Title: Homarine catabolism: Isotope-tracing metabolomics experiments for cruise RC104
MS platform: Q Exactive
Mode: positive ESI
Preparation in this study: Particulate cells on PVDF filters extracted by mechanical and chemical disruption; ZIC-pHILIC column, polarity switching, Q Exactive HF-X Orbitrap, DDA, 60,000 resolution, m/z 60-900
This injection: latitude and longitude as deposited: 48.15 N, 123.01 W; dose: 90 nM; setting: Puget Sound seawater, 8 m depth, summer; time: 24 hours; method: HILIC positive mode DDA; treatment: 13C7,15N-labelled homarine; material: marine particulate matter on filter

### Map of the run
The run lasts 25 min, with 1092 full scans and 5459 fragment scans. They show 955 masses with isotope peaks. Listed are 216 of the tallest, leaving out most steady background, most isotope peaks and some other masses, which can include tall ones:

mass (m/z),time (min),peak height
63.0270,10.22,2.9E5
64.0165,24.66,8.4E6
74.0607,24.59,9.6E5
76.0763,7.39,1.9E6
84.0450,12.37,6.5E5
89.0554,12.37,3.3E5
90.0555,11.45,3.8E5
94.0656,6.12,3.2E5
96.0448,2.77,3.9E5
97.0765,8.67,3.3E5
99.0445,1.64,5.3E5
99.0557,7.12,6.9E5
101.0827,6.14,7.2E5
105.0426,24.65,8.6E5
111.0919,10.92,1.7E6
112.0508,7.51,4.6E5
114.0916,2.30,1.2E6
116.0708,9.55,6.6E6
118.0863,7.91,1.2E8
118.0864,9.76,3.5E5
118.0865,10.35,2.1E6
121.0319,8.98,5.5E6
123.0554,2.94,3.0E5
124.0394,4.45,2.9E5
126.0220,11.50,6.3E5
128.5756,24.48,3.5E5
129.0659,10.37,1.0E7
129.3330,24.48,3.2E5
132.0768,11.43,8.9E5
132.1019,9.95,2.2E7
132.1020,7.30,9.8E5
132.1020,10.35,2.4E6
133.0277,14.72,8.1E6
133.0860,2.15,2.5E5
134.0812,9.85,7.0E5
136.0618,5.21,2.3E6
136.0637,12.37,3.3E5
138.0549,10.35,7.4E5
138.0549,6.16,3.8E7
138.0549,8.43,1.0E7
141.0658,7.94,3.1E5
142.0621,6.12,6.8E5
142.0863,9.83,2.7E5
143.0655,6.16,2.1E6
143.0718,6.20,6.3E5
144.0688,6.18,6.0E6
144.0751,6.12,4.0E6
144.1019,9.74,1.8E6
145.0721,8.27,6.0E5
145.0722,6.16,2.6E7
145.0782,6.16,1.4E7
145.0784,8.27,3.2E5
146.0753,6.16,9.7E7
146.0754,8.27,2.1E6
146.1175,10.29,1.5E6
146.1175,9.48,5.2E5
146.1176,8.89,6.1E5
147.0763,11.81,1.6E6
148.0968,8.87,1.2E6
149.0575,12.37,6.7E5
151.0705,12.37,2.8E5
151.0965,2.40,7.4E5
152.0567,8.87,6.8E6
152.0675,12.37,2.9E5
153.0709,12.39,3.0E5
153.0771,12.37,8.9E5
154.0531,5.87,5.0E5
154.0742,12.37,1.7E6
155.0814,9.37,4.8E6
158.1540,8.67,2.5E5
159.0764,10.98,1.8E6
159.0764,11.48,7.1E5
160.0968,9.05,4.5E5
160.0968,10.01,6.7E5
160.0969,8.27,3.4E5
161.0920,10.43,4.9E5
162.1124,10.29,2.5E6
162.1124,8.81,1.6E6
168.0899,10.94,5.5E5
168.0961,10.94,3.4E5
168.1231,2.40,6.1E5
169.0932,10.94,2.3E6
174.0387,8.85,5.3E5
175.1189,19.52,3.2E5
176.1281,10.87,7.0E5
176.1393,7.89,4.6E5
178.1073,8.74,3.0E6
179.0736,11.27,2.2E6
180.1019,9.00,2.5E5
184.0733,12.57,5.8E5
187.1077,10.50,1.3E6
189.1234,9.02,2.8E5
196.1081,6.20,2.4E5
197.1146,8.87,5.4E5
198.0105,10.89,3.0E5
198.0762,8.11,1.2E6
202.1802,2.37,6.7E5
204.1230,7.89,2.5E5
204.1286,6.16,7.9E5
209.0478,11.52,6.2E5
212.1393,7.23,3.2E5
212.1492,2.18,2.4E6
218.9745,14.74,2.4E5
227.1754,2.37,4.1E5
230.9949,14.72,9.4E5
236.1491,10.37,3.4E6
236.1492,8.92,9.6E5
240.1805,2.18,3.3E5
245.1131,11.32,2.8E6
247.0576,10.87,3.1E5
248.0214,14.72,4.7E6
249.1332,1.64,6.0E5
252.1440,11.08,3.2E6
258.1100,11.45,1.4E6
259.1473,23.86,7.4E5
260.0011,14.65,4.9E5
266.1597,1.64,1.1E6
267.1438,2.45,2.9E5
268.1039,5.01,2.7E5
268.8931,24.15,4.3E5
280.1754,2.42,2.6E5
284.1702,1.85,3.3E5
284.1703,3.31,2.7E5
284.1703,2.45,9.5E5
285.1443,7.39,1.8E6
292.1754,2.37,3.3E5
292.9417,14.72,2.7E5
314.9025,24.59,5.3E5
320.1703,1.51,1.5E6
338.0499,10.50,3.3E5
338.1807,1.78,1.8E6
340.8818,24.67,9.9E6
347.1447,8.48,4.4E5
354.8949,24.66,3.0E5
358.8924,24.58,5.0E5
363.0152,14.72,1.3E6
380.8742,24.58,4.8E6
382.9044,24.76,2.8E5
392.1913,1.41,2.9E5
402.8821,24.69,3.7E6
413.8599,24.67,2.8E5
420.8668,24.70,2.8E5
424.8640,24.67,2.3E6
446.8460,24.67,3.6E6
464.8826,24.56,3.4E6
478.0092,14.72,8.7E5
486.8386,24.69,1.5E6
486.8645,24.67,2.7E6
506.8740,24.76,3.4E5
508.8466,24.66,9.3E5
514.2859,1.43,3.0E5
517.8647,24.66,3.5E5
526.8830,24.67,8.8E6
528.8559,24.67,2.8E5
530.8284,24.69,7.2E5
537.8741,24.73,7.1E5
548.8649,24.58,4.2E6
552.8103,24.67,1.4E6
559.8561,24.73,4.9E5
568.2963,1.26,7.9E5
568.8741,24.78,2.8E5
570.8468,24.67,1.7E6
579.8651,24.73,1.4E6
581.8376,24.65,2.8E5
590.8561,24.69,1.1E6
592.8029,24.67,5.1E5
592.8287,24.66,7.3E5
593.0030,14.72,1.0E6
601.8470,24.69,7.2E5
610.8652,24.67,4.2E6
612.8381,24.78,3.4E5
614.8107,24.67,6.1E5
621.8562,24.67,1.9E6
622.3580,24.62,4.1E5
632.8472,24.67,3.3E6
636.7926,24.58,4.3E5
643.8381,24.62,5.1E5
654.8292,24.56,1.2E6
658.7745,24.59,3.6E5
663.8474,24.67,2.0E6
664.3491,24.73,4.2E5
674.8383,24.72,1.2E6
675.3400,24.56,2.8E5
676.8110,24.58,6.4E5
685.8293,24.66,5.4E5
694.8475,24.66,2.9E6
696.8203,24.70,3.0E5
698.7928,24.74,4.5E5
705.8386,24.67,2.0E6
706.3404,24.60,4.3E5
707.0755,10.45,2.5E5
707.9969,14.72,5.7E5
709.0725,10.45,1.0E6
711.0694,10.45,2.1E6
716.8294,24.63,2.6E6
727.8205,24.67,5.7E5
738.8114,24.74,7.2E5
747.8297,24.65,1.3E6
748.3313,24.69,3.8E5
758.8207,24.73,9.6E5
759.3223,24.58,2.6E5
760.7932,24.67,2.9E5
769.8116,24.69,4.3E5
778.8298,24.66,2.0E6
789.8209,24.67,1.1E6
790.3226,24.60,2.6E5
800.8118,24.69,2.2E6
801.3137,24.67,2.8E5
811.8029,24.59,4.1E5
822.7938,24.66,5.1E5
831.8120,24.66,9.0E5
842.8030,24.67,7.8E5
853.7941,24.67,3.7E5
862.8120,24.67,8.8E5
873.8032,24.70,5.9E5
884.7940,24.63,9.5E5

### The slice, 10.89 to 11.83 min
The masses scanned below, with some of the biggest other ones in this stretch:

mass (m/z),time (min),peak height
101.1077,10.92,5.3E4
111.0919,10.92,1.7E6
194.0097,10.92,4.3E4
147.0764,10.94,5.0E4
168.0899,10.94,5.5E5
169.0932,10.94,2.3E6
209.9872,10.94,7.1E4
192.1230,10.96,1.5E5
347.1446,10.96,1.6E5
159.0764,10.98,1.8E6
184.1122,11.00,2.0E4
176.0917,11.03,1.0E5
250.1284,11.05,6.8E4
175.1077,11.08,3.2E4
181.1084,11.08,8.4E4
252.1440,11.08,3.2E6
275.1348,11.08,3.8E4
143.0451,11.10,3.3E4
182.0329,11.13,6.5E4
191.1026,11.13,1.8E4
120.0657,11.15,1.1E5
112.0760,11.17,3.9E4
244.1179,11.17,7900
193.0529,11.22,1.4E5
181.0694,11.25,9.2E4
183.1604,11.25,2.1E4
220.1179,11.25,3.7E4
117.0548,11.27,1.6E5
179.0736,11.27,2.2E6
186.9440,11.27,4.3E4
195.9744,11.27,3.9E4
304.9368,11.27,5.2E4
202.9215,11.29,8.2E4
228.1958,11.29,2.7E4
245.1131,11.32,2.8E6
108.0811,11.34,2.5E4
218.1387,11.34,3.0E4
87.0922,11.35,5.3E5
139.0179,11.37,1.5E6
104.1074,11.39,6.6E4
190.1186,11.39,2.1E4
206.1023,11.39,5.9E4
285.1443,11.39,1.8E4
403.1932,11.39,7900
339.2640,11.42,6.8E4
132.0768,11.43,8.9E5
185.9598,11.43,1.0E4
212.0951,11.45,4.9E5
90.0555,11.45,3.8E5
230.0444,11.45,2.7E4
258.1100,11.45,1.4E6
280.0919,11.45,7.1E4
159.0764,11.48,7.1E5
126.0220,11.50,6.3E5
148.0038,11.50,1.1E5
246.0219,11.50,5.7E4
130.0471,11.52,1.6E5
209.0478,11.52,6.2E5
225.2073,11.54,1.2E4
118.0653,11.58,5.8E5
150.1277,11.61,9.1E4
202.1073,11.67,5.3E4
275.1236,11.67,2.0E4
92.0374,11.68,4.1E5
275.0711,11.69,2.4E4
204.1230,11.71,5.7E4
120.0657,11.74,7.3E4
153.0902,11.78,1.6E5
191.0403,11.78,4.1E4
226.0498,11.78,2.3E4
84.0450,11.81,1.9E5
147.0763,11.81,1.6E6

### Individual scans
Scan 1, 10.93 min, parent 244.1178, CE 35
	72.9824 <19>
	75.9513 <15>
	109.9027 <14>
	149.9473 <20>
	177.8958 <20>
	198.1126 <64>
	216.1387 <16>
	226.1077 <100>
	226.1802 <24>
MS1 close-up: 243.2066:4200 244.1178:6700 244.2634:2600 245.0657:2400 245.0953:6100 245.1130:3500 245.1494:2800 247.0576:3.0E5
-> The ion is C11H18NO5+. (p = 0.97).
Peak formulas, by exact mass:
- 226.1077 C11H16NO4+ (H2O lost)
- 198.1126 C10H16NO3+ (CH2O2 lost)

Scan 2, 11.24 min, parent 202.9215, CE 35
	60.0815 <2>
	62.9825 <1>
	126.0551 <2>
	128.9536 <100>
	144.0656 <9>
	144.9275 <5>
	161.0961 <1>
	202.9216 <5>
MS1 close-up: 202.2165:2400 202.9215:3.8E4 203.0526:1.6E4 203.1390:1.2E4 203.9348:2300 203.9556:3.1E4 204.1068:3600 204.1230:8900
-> Reads as inorganic or metal-containing ion. (p = 0.80)

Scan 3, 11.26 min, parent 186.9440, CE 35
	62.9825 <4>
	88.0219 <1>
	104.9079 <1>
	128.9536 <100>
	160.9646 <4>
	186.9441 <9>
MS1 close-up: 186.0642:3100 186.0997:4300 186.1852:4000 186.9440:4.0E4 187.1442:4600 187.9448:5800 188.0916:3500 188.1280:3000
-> Reads as inorganic or metal-containing ion. (p = 0.80)

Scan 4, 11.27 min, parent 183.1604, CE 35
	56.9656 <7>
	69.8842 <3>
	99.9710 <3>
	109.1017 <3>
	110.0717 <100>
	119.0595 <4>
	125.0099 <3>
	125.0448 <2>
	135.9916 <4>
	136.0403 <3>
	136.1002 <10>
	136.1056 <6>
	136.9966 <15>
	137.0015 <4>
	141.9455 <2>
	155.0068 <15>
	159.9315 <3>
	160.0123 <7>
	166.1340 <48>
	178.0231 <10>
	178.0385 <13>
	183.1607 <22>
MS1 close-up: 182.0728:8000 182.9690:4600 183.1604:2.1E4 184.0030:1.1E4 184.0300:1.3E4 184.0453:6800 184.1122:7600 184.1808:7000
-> The ion is C9H19N4+. (p = 0.96).
Peak formulas, by exact mass:
- 183.1607 C9H19N4+ (precursor)
- 166.1340 C9H16N3+ (NH3 lost)
- 110.0717 C5H8N3+ (C4H11N lost)

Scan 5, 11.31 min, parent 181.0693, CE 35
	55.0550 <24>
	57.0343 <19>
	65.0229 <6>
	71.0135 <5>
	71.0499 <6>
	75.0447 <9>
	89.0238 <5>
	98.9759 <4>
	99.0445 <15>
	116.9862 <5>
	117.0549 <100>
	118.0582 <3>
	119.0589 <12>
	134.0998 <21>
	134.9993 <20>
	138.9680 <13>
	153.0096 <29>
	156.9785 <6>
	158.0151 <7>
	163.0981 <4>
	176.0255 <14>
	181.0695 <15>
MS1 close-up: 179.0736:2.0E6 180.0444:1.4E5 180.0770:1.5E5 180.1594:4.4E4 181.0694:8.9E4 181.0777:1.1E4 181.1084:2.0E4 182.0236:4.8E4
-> By mass alone: 117.0549 C5H9O3+, 89.0238 C3H5O3+. The spectrum may be mixed.

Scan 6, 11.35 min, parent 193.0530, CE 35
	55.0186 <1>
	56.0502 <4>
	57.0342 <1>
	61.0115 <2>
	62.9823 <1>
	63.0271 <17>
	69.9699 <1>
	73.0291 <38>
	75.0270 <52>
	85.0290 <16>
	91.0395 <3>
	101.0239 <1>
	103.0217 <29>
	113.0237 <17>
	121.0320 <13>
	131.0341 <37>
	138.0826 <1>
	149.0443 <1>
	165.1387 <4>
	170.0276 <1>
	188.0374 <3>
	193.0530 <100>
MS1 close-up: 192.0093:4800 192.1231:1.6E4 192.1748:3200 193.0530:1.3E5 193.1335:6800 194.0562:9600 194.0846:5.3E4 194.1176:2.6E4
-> The ion is C7H13O4S+. (p = 0.97).
Peak formulas, by exact mass:
- 193.0530 C7H13O4S+ (precursor)
- 131.0341 C5H7O4+ (C2H6S lost)
- 121.0320 C4H9O2S+ (C3H4O2 lost)
- 113.0237 C5H5O3+
- 103.0217 C4H7OS+ (C3H6O3 lost)
- 91.0395 C3H7O3+ (C4H6OS lost)
- 85.0290 C4H5O2+ (C3H8O2S lost)
- 75.0270 C3H7S+ (C4H6O4 lost)
- 73.0291 C3H5O2+ (C4H8O2S lost)
- 63.0271 C2H7S+ (C5H6O4 lost)

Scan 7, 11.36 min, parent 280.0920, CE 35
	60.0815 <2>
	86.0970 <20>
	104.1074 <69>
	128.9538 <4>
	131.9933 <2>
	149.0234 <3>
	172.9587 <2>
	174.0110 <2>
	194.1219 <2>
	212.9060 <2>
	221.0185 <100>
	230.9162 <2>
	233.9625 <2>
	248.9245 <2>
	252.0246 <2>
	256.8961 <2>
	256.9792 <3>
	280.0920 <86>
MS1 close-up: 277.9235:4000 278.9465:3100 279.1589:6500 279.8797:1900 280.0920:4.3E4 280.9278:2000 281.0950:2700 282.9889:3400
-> [M+Na]+ of C8H20NO6P: Glycero-3-phosphocholine, C[N+](C)(C)CCOP(=O)([O-])OCC(O)CO. (p = 0.97).
Peak formulas, by exact mass:
- 280.0920 C8H20NNaO6P+ (precursor)
- 221.0185 C5H11NaO6P+ (piece *CCOP(=O)([O-])OCC(O)CO)
- 104.1074 C5H14NO+ choline
- 86.0970 C5H12N+ (C3H8NaO6P lost)
Chance of each structure for C8H20NO6P [M+Na]+:
- Glycero-3-phosphocholine, C[N+](C)(C)CCOP(=O)([O-])OCC(O)CO (97%)
- something else (3%)

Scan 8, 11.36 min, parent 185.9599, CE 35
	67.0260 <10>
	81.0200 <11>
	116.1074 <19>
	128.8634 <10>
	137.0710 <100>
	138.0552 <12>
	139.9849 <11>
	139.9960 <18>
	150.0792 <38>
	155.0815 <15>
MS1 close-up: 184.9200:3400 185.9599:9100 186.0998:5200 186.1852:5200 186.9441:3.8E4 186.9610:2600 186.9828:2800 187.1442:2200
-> No confident match or formula. The spectrum may be mixed.

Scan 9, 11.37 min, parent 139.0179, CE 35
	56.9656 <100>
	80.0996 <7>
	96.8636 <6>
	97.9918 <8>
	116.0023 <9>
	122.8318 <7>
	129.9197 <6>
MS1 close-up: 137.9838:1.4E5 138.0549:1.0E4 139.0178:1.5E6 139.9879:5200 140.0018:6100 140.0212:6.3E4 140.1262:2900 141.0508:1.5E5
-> Probably not a sample metabolite as such: calcium adduct ion, CaC4H7N2O+. This scan alone may not settle the call. (p = 0.91)

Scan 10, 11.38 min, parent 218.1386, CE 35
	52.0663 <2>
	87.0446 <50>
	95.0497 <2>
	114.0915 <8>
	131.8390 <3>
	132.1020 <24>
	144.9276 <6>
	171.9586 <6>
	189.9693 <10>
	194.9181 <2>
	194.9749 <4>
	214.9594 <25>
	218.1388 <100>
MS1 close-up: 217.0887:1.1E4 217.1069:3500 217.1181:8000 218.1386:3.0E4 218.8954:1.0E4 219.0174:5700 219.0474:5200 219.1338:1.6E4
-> The ion is C10H20NO4+. This scan alone may not settle the call. (p = 0.97).
Peak formulas, by exact mass:
- 218.1388 C10H20NO4+ (precursor)
- 132.1020 C6H14NO2+ (C4H6O2 lost)
- 114.0915 C6H12NO+ (C4H8O3 lost)
- 95.0497 C6H7O+
- 87.0446 C4H7O2+ (C6H13NO2 lost)

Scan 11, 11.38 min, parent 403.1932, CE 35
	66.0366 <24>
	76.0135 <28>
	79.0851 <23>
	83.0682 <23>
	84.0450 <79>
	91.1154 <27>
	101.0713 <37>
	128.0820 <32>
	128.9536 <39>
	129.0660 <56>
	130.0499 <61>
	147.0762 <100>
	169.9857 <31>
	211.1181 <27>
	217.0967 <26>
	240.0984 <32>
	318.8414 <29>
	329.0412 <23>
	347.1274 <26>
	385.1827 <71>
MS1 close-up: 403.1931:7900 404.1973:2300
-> Losses from the precursor: H2O to 385.1827. By mass alone: 130.0499 C5H8NO3+, 129.0660 C5H9N2O2+, 128.0820 C5H10N3O+, 101.0713 C4H9N2O+, 84.0450 C4H6NO+.

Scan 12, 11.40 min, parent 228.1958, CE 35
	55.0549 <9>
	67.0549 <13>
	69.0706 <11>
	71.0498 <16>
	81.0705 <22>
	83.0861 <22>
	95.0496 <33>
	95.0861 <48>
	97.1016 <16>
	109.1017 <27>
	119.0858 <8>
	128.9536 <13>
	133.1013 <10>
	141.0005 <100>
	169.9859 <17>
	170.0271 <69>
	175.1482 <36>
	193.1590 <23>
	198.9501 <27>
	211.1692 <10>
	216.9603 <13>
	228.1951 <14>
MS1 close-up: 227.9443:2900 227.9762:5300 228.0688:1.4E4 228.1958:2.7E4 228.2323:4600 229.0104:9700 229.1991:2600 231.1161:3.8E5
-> The ion is C13H26NO2+. (p = 1.00).
Peak formulas, by exact mass:
- 228.1951 C13H26NO2+ (precursor)
- 211.1692 C13H23O2+ (NH3 lost)
- 193.1590 C13H21O+ (H2O + NH3 lost)
- 175.1482 C13H19+ (2 H2O + NH3 lost)
- 133.1013 C10H13+
- 119.0858 C9H11+
- 109.1017 C8H13+ (C5H13NO2 lost)
- 97.1016 C7H13+ (C6H13NO2 lost)
- 95.0861 C7H11+ (C6H15NO2 lost)
- 95.0496 C6H7O+
- 83.0861 C6H11+ (C7H15NO2 lost)
- 81.0705 C6H9+ (C7H17NO2 lost)
- 71.0498 C4H7O+ (C9H19NO lost)
- 69.0706 C5H9+ (C8H17NO2 lost)
- 67.0549 C5H7+ (C8H19NO2 lost)
- 55.0549 C4H7+ (C9H19NO2 lost)

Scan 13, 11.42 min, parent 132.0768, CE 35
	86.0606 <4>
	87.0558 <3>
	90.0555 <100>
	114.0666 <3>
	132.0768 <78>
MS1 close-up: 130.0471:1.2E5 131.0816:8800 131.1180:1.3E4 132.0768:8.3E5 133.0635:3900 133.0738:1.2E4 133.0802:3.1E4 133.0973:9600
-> [M+H]+ of C4H9N3O2: Creatine, CN(CC(=O)O)C(=N)N. (p = 0.91).
Peak formulas, by exact mass:
- 132.0768 C4H10N3O2+ (precursor)
- 90.0555 C3H8NO2+ (CH2N2 lost)
Chance of each structure for C4H9N3O2 [M+H]+:
- Creatine, CN(CC(=O)O)C(=N)N (91%)
- something else (9%)

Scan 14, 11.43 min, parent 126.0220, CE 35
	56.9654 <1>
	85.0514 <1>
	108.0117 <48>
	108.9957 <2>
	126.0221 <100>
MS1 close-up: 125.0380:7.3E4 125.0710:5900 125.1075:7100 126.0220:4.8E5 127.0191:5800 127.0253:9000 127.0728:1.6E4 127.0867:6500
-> Tentatively Taurine, NCCS(=O)(=O)O (C2H7NO3S, [M+H]+). (p = 0.66).
Peak formulas, by exact mass:
- 126.0221 C2H8NO3S+ (precursor)
- 108.0117 C2H6NO2S+ (H2O lost)
Chance of each structure for C2H7NO3S [M+H]+:
- Taurine, NCCS(=O)(=O)O (66%)
- something else (34%)

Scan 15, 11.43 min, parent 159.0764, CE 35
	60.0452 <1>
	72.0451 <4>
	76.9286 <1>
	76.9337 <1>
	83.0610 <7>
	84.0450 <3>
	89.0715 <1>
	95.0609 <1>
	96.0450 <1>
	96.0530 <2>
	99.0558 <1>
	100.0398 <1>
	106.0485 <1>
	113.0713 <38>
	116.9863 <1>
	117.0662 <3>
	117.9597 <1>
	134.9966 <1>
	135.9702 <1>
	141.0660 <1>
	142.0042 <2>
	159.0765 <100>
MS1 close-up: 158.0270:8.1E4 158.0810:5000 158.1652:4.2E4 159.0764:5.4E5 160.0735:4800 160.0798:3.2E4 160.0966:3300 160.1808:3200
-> [M+H]+, C6H10N2O3, CC1=NC(C(=O)O)C(O)CN1, 5-hydroxyectoine [level 2].
Peak formulas, by exact mass:
- 159.0765 C6H11N2O3+ (precursor)
- 141.0660 C6H9N2O2+ (H2O lost)
- 117.0662 C4H9N2O2+ (C2H2O lost)
- 113.0713 C5H9N2O+ (CH2O2 lost)
- 100.0398 C4H6NO2+ (C2H5NO lost)
- 99.0558 C4H7N2O+ (C2H4O2 lost)
- 96.0450 C5H6NO+ (CH5NO2 lost)
- 95.0609 C5H7N2+ (CH2O2 + H2O lost)
- 89.0715 C3H9N2O+ (C3H2O2 lost)
- 84.0450 C4H6NO+ (C2H5NO2 lost)
- 83.0610 C4H7N2+ (C2H4O3 lost)
- 72.0451 C3H6NO+ (C3H5NO2 lost)
- 60.0452 C2H6NO+ (C4H5NO2 lost)

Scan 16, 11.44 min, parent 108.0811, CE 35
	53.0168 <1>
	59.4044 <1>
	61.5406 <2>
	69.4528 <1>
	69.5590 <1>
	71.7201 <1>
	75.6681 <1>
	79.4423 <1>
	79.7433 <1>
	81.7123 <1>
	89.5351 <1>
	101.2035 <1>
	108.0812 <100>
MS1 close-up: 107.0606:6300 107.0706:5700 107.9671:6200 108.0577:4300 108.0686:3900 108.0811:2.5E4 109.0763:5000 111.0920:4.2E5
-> Best ion formula, uncertain: C7H10N+. This scan alone may not settle the call.

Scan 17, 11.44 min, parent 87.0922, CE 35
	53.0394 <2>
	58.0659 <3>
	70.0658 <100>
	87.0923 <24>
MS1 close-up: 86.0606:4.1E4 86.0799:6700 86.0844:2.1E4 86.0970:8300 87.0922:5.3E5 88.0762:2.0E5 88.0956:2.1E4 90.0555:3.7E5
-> C4H11N2+; most likely C4H10N2 as [M+H]+. No structure assigned. (p = 0.85).
Peak formulas, by exact mass:
- 87.0923 C4H11N2+ (precursor)
- 70.0658 C4H8N+ (NH3 lost)
Chance of each structure for C4H10N2 [M+H]+:
- 2-methylprop-1-ene-1,1-diamine, CC(C)=C(N)N (11%)
- 1-imino-2-methylpropan-2-amine, CC(C)(N)C=N (4%)
- but-3-ene-1,1-diamine, C=CCC(N)N (4%)
- 2-(methylideneamino)propan-2-amine, C=NC(C)(C)N (4%)
- pyrrolidin-3-amine, NC1CCNC1 (3%)
- something else (74%)

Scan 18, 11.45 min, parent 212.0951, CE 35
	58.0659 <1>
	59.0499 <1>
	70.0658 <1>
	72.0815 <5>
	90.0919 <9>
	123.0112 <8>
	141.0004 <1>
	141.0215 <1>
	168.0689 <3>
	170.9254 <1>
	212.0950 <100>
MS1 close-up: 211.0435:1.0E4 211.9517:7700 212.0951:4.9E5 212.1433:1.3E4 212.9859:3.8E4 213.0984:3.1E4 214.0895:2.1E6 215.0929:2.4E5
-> The ion is C7H18NO4S+. (p = 1.00). Class: Organic sulfonic acids and derivatives.
Peak formulas, by exact mass:
- 212.0950 C7H18NO4S+ (precursor)
- 168.0689 C5H14NO3S+ (C2H4O lost)
- 141.0215 C3H9O4S+ (C4H9N lost)
- 123.0112 C3H7O3S+ (C4H11NO lost)
- 90.0919 C4H12NO+ (C3H6O3S lost)
- 72.0815 C4H10N+ (C3H8O4S lost)
- 70.0658 C4H8N+
- 59.0499 C3H7O+ (C4H11NO3S lost)
- 58.0659 C3H8N+ (C4H10O4S lost)

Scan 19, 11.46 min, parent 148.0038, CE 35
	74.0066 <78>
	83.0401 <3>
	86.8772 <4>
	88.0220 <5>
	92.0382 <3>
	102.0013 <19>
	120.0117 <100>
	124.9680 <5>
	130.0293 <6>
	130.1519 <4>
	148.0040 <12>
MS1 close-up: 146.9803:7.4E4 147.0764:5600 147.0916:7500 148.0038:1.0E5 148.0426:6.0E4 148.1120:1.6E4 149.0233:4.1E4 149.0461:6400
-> Appears at about the same time as scan 14, and the two masses fit one molecule, C2H7NO3S, as [M+H]+ there and [M+Na]+ here. That would make the ion C2H7NNaO3S+.

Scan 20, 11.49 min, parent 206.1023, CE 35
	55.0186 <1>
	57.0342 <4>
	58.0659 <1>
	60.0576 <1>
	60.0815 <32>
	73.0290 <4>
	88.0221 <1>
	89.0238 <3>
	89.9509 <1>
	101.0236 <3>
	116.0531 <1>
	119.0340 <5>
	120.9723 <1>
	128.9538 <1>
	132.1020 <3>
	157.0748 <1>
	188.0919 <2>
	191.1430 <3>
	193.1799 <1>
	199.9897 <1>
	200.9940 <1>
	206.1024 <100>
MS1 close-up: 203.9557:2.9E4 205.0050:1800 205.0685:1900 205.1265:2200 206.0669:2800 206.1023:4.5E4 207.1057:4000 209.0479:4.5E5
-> The ion is C8H16NO5+. (p = 0.99).
Peak formulas, by exact mass:
- 206.1024 C8H16NO5+ (precursor)
- 188.0919 C8H14NO4+ (H2O lost)
- 132.1020 C6H14NO2+ (C2H2O3 lost)
- 119.0340 C4H7O4+ (C4H9NO lost)
- 101.0236 C4H5O3+ (C4H11NO2 lost)
- 89.0238 C3H5O3+ (C5H11NO2 lost)
- 73.0290 C3H5O2+ (C5H11NO3 lost)
- 60.0815 C3H10N+ (C5H6O5 lost)
- 57.0342 C3H5O+ (C5H11NO4 lost)

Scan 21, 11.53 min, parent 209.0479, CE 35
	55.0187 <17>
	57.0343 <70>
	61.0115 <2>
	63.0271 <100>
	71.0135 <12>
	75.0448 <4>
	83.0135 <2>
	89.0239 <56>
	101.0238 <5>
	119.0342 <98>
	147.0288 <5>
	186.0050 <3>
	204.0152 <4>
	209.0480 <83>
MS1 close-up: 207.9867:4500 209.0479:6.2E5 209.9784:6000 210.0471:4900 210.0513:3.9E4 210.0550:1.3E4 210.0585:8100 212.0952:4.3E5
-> Best ion formula, uncertain: C7H13O5S+. (p = 0.85).
Peak formulas, by exact mass:
- 209.0480 C7H13O5S+ (precursor)
- 147.0288 C5H7O5+ (C2H6S lost)
- 119.0342 C4H7O4+ (C3H6OS lost)
- 101.0238 C4H5O3+ (C3H8O2S lost)
- 89.0239 C3H5O3+ (C4H8O2S lost)
- 71.0135 C3H3O2+ (C4H10O3S lost)
- 63.0271 C2H7S+ (C5H6O5 lost)
- 57.0343 C3H5O+ (C4H8O4S lost)
- 55.0187 C3H3O+ (C4H10O4S lost)
Chance of each structure for C7H13O5S [M]+:
- C[S+](C)CC(C(=O)O)C(O)C(=O)O (in silico) (9%)
- C[S+](C)CC(O)C(O)C(=O)C(=O)O (in silico) (7%)
- something else (84%)

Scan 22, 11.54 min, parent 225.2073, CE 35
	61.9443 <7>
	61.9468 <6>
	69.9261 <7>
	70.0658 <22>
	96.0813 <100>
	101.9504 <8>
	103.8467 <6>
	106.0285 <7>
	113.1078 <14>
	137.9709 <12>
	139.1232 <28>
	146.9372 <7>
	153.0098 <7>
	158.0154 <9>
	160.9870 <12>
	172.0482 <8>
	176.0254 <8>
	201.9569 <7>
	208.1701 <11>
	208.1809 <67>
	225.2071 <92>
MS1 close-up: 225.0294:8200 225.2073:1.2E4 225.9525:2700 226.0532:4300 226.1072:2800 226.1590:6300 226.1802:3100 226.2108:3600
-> Best ion formula, uncertain: C12H25N4+. The call may need more than this one scan. (p = 0.83).
Peak formulas, by exact mass:
- 225.2071 C12H25N4+ (precursor)
- 208.1809 C12H22N3+ (NH3 lost)
- 139.1232 C8H15N2+ (C4H10N2 lost)
- 113.1078 C6H13N2+ (C6H12N2 lost)
- 96.0813 C6H10N+ (C6H15N3 lost)
- 70.0658 C4H8N+ (C8H17N3 lost)
Chance of each structure for C12H24N4 [M+H]+:
- CC1CC2NC(C)NC3NC(C)CC(N1)C23 (10%)
- 5,12-dimethyl-1,4,8,11-tetrazacyclotetradeca-4,11-diene, CC1=NCCNCCC(C)=NCCNCC1 (8%)
- CC1CC2NC(C)CC3NC(C)CC(N1)N32 (3%)
- something else (79%)

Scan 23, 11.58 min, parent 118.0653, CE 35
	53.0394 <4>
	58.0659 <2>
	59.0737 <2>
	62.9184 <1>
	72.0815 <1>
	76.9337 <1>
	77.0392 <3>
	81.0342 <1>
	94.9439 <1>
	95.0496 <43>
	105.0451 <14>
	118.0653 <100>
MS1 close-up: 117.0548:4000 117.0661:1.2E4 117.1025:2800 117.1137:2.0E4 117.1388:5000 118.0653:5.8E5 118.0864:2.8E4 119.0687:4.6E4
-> Best ion formula, uncertain: C8H8N+.

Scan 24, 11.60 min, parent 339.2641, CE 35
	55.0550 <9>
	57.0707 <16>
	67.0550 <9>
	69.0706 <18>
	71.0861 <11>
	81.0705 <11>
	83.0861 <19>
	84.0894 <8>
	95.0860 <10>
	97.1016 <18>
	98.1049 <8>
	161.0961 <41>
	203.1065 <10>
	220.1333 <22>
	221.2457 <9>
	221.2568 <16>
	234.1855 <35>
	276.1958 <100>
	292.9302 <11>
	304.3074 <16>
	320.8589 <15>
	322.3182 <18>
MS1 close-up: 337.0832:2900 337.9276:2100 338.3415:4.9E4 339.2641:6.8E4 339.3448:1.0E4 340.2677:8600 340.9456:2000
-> Formula candidates: C19H35N2O3+ 0.56. Top candidate: [M+H]+ of C19H34N2O3. Under C19H35N2O3+: fragments: 276.1958 C17H26NO2+, 234.1855 C15H24NO+, 161.0961 C11H13O+, 97.1016 C7H13+, 95.0860 C7H11+, 83.0861 C6H11+, 81.0705 C6H9+, 71.0861 C5H11+, 69.0706 C5H9+, 67.0550 C5H7+, 57.0707 C4H9+, 55.0550 C4H7+.

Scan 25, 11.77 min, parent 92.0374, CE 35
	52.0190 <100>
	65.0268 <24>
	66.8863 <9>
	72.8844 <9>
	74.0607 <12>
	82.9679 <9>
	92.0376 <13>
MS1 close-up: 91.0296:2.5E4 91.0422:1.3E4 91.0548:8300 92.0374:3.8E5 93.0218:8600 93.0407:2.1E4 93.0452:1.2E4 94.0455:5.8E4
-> Losses from the precursor: HCN to 65.0268.

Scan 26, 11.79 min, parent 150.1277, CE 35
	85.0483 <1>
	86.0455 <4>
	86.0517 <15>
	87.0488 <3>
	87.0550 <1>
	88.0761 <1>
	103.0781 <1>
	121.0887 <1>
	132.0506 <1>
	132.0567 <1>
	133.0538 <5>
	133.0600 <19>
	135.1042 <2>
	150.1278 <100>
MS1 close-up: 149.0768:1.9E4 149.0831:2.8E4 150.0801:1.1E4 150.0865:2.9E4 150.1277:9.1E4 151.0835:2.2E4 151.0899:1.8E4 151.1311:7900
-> Best ion formula, uncertain: C10H16N+.

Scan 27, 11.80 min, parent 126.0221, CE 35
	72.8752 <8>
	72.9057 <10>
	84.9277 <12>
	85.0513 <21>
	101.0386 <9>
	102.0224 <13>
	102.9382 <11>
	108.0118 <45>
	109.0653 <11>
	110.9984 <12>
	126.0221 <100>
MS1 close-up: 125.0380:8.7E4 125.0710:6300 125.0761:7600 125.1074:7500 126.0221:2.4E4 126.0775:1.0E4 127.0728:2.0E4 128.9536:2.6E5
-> The ion is C2H8NO3S+. This scan alone may not settle the call.

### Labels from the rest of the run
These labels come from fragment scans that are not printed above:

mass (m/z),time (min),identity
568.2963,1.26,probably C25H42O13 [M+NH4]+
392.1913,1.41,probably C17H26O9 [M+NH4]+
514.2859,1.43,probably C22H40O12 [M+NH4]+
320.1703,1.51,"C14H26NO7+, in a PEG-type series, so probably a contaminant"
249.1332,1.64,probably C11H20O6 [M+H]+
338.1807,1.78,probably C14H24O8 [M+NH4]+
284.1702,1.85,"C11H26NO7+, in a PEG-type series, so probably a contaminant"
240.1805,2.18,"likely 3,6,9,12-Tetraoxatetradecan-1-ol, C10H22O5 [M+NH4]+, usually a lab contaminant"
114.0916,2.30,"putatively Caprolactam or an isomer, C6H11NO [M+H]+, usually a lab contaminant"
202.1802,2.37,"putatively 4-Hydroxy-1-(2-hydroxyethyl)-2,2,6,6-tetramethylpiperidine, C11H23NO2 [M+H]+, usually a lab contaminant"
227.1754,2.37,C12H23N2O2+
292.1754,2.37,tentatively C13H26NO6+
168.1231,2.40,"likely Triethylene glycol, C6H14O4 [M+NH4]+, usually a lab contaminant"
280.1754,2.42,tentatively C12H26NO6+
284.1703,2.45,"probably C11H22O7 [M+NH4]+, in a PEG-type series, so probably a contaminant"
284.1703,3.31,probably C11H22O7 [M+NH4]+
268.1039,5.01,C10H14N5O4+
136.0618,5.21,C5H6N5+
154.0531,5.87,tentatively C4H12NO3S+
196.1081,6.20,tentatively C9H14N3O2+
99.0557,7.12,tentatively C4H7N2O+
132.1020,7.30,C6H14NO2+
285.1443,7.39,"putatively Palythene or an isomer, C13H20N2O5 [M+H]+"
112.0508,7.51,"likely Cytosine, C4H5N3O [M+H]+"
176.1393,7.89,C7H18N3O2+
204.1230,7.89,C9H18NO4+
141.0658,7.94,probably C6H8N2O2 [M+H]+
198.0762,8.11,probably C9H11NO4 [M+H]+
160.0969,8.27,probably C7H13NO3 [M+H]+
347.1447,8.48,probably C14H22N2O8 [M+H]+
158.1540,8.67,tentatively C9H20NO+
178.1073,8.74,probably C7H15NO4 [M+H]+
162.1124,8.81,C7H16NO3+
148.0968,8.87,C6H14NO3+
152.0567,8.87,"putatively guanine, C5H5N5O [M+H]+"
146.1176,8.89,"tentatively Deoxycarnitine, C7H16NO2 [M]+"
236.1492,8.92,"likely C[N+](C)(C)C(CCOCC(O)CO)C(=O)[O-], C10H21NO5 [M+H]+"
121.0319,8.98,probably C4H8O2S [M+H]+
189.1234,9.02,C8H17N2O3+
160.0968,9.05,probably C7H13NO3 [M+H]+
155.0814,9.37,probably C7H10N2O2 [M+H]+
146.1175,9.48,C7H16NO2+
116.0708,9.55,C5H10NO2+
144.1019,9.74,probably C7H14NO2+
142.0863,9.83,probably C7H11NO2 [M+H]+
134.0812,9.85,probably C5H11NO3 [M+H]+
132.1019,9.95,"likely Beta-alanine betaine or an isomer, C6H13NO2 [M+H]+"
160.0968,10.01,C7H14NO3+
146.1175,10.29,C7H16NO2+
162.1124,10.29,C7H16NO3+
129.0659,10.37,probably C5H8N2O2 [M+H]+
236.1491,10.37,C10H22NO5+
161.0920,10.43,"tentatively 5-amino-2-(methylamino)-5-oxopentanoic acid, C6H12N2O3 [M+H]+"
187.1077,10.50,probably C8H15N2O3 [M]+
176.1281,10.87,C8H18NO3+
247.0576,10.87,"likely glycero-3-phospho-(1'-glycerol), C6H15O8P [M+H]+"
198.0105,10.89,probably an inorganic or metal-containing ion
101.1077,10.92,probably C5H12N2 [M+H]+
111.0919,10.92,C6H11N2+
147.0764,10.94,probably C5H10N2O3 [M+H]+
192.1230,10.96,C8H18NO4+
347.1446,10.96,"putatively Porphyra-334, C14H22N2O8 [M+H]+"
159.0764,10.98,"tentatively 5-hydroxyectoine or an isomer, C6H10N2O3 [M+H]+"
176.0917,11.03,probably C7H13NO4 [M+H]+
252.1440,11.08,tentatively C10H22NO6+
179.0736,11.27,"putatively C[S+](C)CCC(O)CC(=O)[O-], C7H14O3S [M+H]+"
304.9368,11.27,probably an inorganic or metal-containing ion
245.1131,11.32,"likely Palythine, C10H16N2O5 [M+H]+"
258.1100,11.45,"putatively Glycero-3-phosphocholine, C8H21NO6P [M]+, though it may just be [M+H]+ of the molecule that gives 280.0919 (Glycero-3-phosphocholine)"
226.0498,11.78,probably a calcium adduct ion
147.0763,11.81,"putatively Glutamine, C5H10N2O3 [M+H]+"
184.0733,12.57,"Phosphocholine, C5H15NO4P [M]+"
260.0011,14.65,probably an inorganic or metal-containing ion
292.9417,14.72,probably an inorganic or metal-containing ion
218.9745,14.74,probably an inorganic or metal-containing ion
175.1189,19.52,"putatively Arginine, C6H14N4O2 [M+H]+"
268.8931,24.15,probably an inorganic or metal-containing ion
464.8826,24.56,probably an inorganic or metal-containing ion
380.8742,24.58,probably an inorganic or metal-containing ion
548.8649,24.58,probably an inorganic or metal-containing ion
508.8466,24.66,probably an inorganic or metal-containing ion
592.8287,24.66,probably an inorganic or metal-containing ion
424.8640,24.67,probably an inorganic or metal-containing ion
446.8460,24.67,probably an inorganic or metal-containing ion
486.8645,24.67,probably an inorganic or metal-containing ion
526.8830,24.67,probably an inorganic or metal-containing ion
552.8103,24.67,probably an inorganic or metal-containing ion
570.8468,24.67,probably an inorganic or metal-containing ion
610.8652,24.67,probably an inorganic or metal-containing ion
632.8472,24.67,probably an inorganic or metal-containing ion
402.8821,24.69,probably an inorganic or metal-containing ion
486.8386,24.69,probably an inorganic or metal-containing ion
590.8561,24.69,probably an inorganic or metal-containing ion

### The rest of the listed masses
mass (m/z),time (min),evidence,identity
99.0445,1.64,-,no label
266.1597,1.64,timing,probably [M+NH4]+ of the molecule that gives 249.1332 (C11H20O6)
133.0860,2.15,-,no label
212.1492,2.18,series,"probably an ethoxylated polymer, one of a series 44.026 Da apart in neutral mass"
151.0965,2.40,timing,"probably [M+H]+ of the molecule that gives 168.1231 (likely Triethylene glycol), usually a lab contaminant"
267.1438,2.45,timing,"probably [M+H]+ of the molecule that gives 284.1703 (C11H22O7), in a PEG-type series, so probably a contaminant"
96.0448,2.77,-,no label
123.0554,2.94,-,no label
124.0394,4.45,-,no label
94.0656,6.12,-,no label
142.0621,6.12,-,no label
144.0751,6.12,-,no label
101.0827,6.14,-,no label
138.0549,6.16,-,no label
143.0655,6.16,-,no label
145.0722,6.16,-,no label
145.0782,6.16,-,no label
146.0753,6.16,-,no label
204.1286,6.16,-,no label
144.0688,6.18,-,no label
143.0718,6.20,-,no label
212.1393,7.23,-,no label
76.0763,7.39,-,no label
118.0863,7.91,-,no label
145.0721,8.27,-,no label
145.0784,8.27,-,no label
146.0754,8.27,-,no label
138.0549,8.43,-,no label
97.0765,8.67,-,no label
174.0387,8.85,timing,probably [M+Na]+ of the molecule that gives 152.0567 (putatively guanine)
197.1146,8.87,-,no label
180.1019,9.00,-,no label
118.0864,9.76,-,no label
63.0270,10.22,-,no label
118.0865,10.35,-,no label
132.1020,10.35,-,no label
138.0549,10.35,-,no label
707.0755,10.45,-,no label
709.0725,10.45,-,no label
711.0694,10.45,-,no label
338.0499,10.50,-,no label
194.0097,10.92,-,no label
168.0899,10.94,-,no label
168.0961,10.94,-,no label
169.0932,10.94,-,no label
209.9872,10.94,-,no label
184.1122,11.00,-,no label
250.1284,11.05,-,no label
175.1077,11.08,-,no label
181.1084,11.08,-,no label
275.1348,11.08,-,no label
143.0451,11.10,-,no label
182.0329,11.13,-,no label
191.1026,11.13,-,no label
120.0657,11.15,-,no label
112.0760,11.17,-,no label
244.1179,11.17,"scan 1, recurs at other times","C11H18NO5+ (perhaps background, or a peak's tail)"
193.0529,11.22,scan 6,C7H13O4S+
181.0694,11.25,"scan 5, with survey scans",probably an isotope peak of 179.0736
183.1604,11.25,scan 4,C9H19N4+
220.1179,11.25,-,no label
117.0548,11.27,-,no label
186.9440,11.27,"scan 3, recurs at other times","probably an inorganic or metal-containing ion (perhaps background, or a peak's tail)"
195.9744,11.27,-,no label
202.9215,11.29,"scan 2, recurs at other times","probably an inorganic or metal-containing ion (perhaps background, or a peak's tail)"
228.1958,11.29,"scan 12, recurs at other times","C13H26NO2+ (perhaps background, or a peak's tail)"
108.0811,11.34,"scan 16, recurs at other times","tentatively C7H10N+ (perhaps background, or a peak's tail)"
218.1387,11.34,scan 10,probably C10H20NO4+
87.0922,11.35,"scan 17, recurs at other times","probably C4H10N2 [M+H]+ (perhaps background, or a peak's tail)"
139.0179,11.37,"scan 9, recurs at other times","probably a calcium adduct ion (perhaps background, or a peak's tail)"
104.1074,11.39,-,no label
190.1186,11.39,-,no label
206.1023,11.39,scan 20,C8H16NO5+
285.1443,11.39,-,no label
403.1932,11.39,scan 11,no label
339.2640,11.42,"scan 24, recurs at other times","no label (perhaps background, or a peak's tail)"
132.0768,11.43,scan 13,"Creatine, C4H9N3O2 [M+H]+"
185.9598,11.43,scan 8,no label
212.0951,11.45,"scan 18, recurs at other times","C7H18NO4S+ (perhaps background, or a peak's tail)"
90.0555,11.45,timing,probably an in-source fragment of the molecule that gives 132.0768 (Creatine)
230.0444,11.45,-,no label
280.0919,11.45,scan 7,"Glycero-3-phosphocholine, C8H20NO6P [M+Na]+"
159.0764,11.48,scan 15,"putatively 5-hydroxyectoine, C6H10N2O3 [M+H]+"
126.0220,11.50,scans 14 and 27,"tentatively Taurine, C2H7NO3S [M+H]+"
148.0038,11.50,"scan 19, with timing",probably [M+Na]+ of the molecule that gives 126.0220 (tentatively Taurine)
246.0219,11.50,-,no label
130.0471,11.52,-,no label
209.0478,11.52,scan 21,tentatively C7H13O5S+
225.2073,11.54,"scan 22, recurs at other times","tentatively C12H25N4+ (perhaps background, or a peak's tail)"
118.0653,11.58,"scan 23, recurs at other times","tentatively C8H8N+ (perhaps background, or a peak's tail)"
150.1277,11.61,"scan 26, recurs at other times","tentatively C10H16N+ (perhaps background, or a peak's tail)"
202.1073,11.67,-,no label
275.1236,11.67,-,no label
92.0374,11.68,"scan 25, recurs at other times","no label (perhaps background, or a peak's tail)"
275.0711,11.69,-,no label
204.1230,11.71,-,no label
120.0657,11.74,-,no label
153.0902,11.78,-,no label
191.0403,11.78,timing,probably [M+2Na-H]+ of the molecule that gives 147.0763 (putatively Glutamine)
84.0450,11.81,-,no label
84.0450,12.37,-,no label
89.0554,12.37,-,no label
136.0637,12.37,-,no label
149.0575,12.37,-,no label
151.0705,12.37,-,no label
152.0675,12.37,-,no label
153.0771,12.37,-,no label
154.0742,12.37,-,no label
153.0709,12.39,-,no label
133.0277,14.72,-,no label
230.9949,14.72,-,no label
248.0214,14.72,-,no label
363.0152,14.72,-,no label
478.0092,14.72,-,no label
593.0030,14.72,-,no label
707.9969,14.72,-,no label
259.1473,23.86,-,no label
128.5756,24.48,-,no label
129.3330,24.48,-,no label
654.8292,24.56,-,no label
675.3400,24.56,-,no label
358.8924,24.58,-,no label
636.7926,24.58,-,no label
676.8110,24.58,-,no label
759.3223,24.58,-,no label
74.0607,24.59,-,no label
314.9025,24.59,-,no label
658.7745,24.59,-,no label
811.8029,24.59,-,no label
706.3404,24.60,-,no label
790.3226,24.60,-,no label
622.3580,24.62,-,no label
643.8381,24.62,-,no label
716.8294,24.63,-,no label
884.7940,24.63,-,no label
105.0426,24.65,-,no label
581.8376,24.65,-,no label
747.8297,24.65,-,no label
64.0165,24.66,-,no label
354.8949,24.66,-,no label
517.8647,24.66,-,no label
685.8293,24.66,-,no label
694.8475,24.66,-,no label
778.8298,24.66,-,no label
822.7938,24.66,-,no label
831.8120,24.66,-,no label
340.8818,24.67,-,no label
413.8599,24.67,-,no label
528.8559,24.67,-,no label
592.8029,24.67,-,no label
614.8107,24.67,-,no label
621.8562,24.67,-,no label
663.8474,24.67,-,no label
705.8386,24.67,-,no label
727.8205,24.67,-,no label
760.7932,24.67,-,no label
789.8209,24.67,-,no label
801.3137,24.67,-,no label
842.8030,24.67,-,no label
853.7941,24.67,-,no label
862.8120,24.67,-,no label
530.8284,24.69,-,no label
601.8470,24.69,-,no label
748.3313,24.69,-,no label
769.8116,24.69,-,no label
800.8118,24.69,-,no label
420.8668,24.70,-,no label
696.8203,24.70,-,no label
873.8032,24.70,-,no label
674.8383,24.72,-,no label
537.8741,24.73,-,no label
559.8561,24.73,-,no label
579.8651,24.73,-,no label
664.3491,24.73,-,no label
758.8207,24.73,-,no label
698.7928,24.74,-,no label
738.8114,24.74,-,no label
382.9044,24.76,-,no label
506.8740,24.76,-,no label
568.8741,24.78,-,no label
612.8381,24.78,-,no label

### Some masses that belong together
- At 1.64 min, 2 masses probably come from one molecule, C11H20O6: 249.1332 [M+H]+ and 266.1597 [M+NH4]+.
- At 2.40 min, 2 masses probably come from one molecule, likely Triethylene glycol (C6H14O4), usually a lab contaminant: 168.1231 [M+NH4]+ and 151.0965 [M+H]+.
- At 2.45 min, 2 masses probably come from one molecule, C11H22O7, in a PEG-type series, so probably a contaminant: 284.1703 [M+NH4]+ and 267.1438 [M+H]+.
- At 8.87 min, 2 masses probably come from one molecule, putatively guanine (C5H5N5O): 152.0567 [M+H]+ and 174.0387 [M+Na]+.
- At 11.43 min, 2 masses probably come from one molecule, Creatine (C4H9N3O2): 132.0768 [M+H]+ and 90.0555 fragment.
- At 11.50 min, 2 masses probably come from one molecule, tentatively Taurine (C2H7NO3S): 126.0220 [M+H]+ and 148.0038 [M+Na]+.
- At 11.81 min, 2 masses probably come from one molecule, putatively Glutamine (C5H10N2O3): 147.0763 [M+H]+ and 191.0403 [M+2Na-H]+.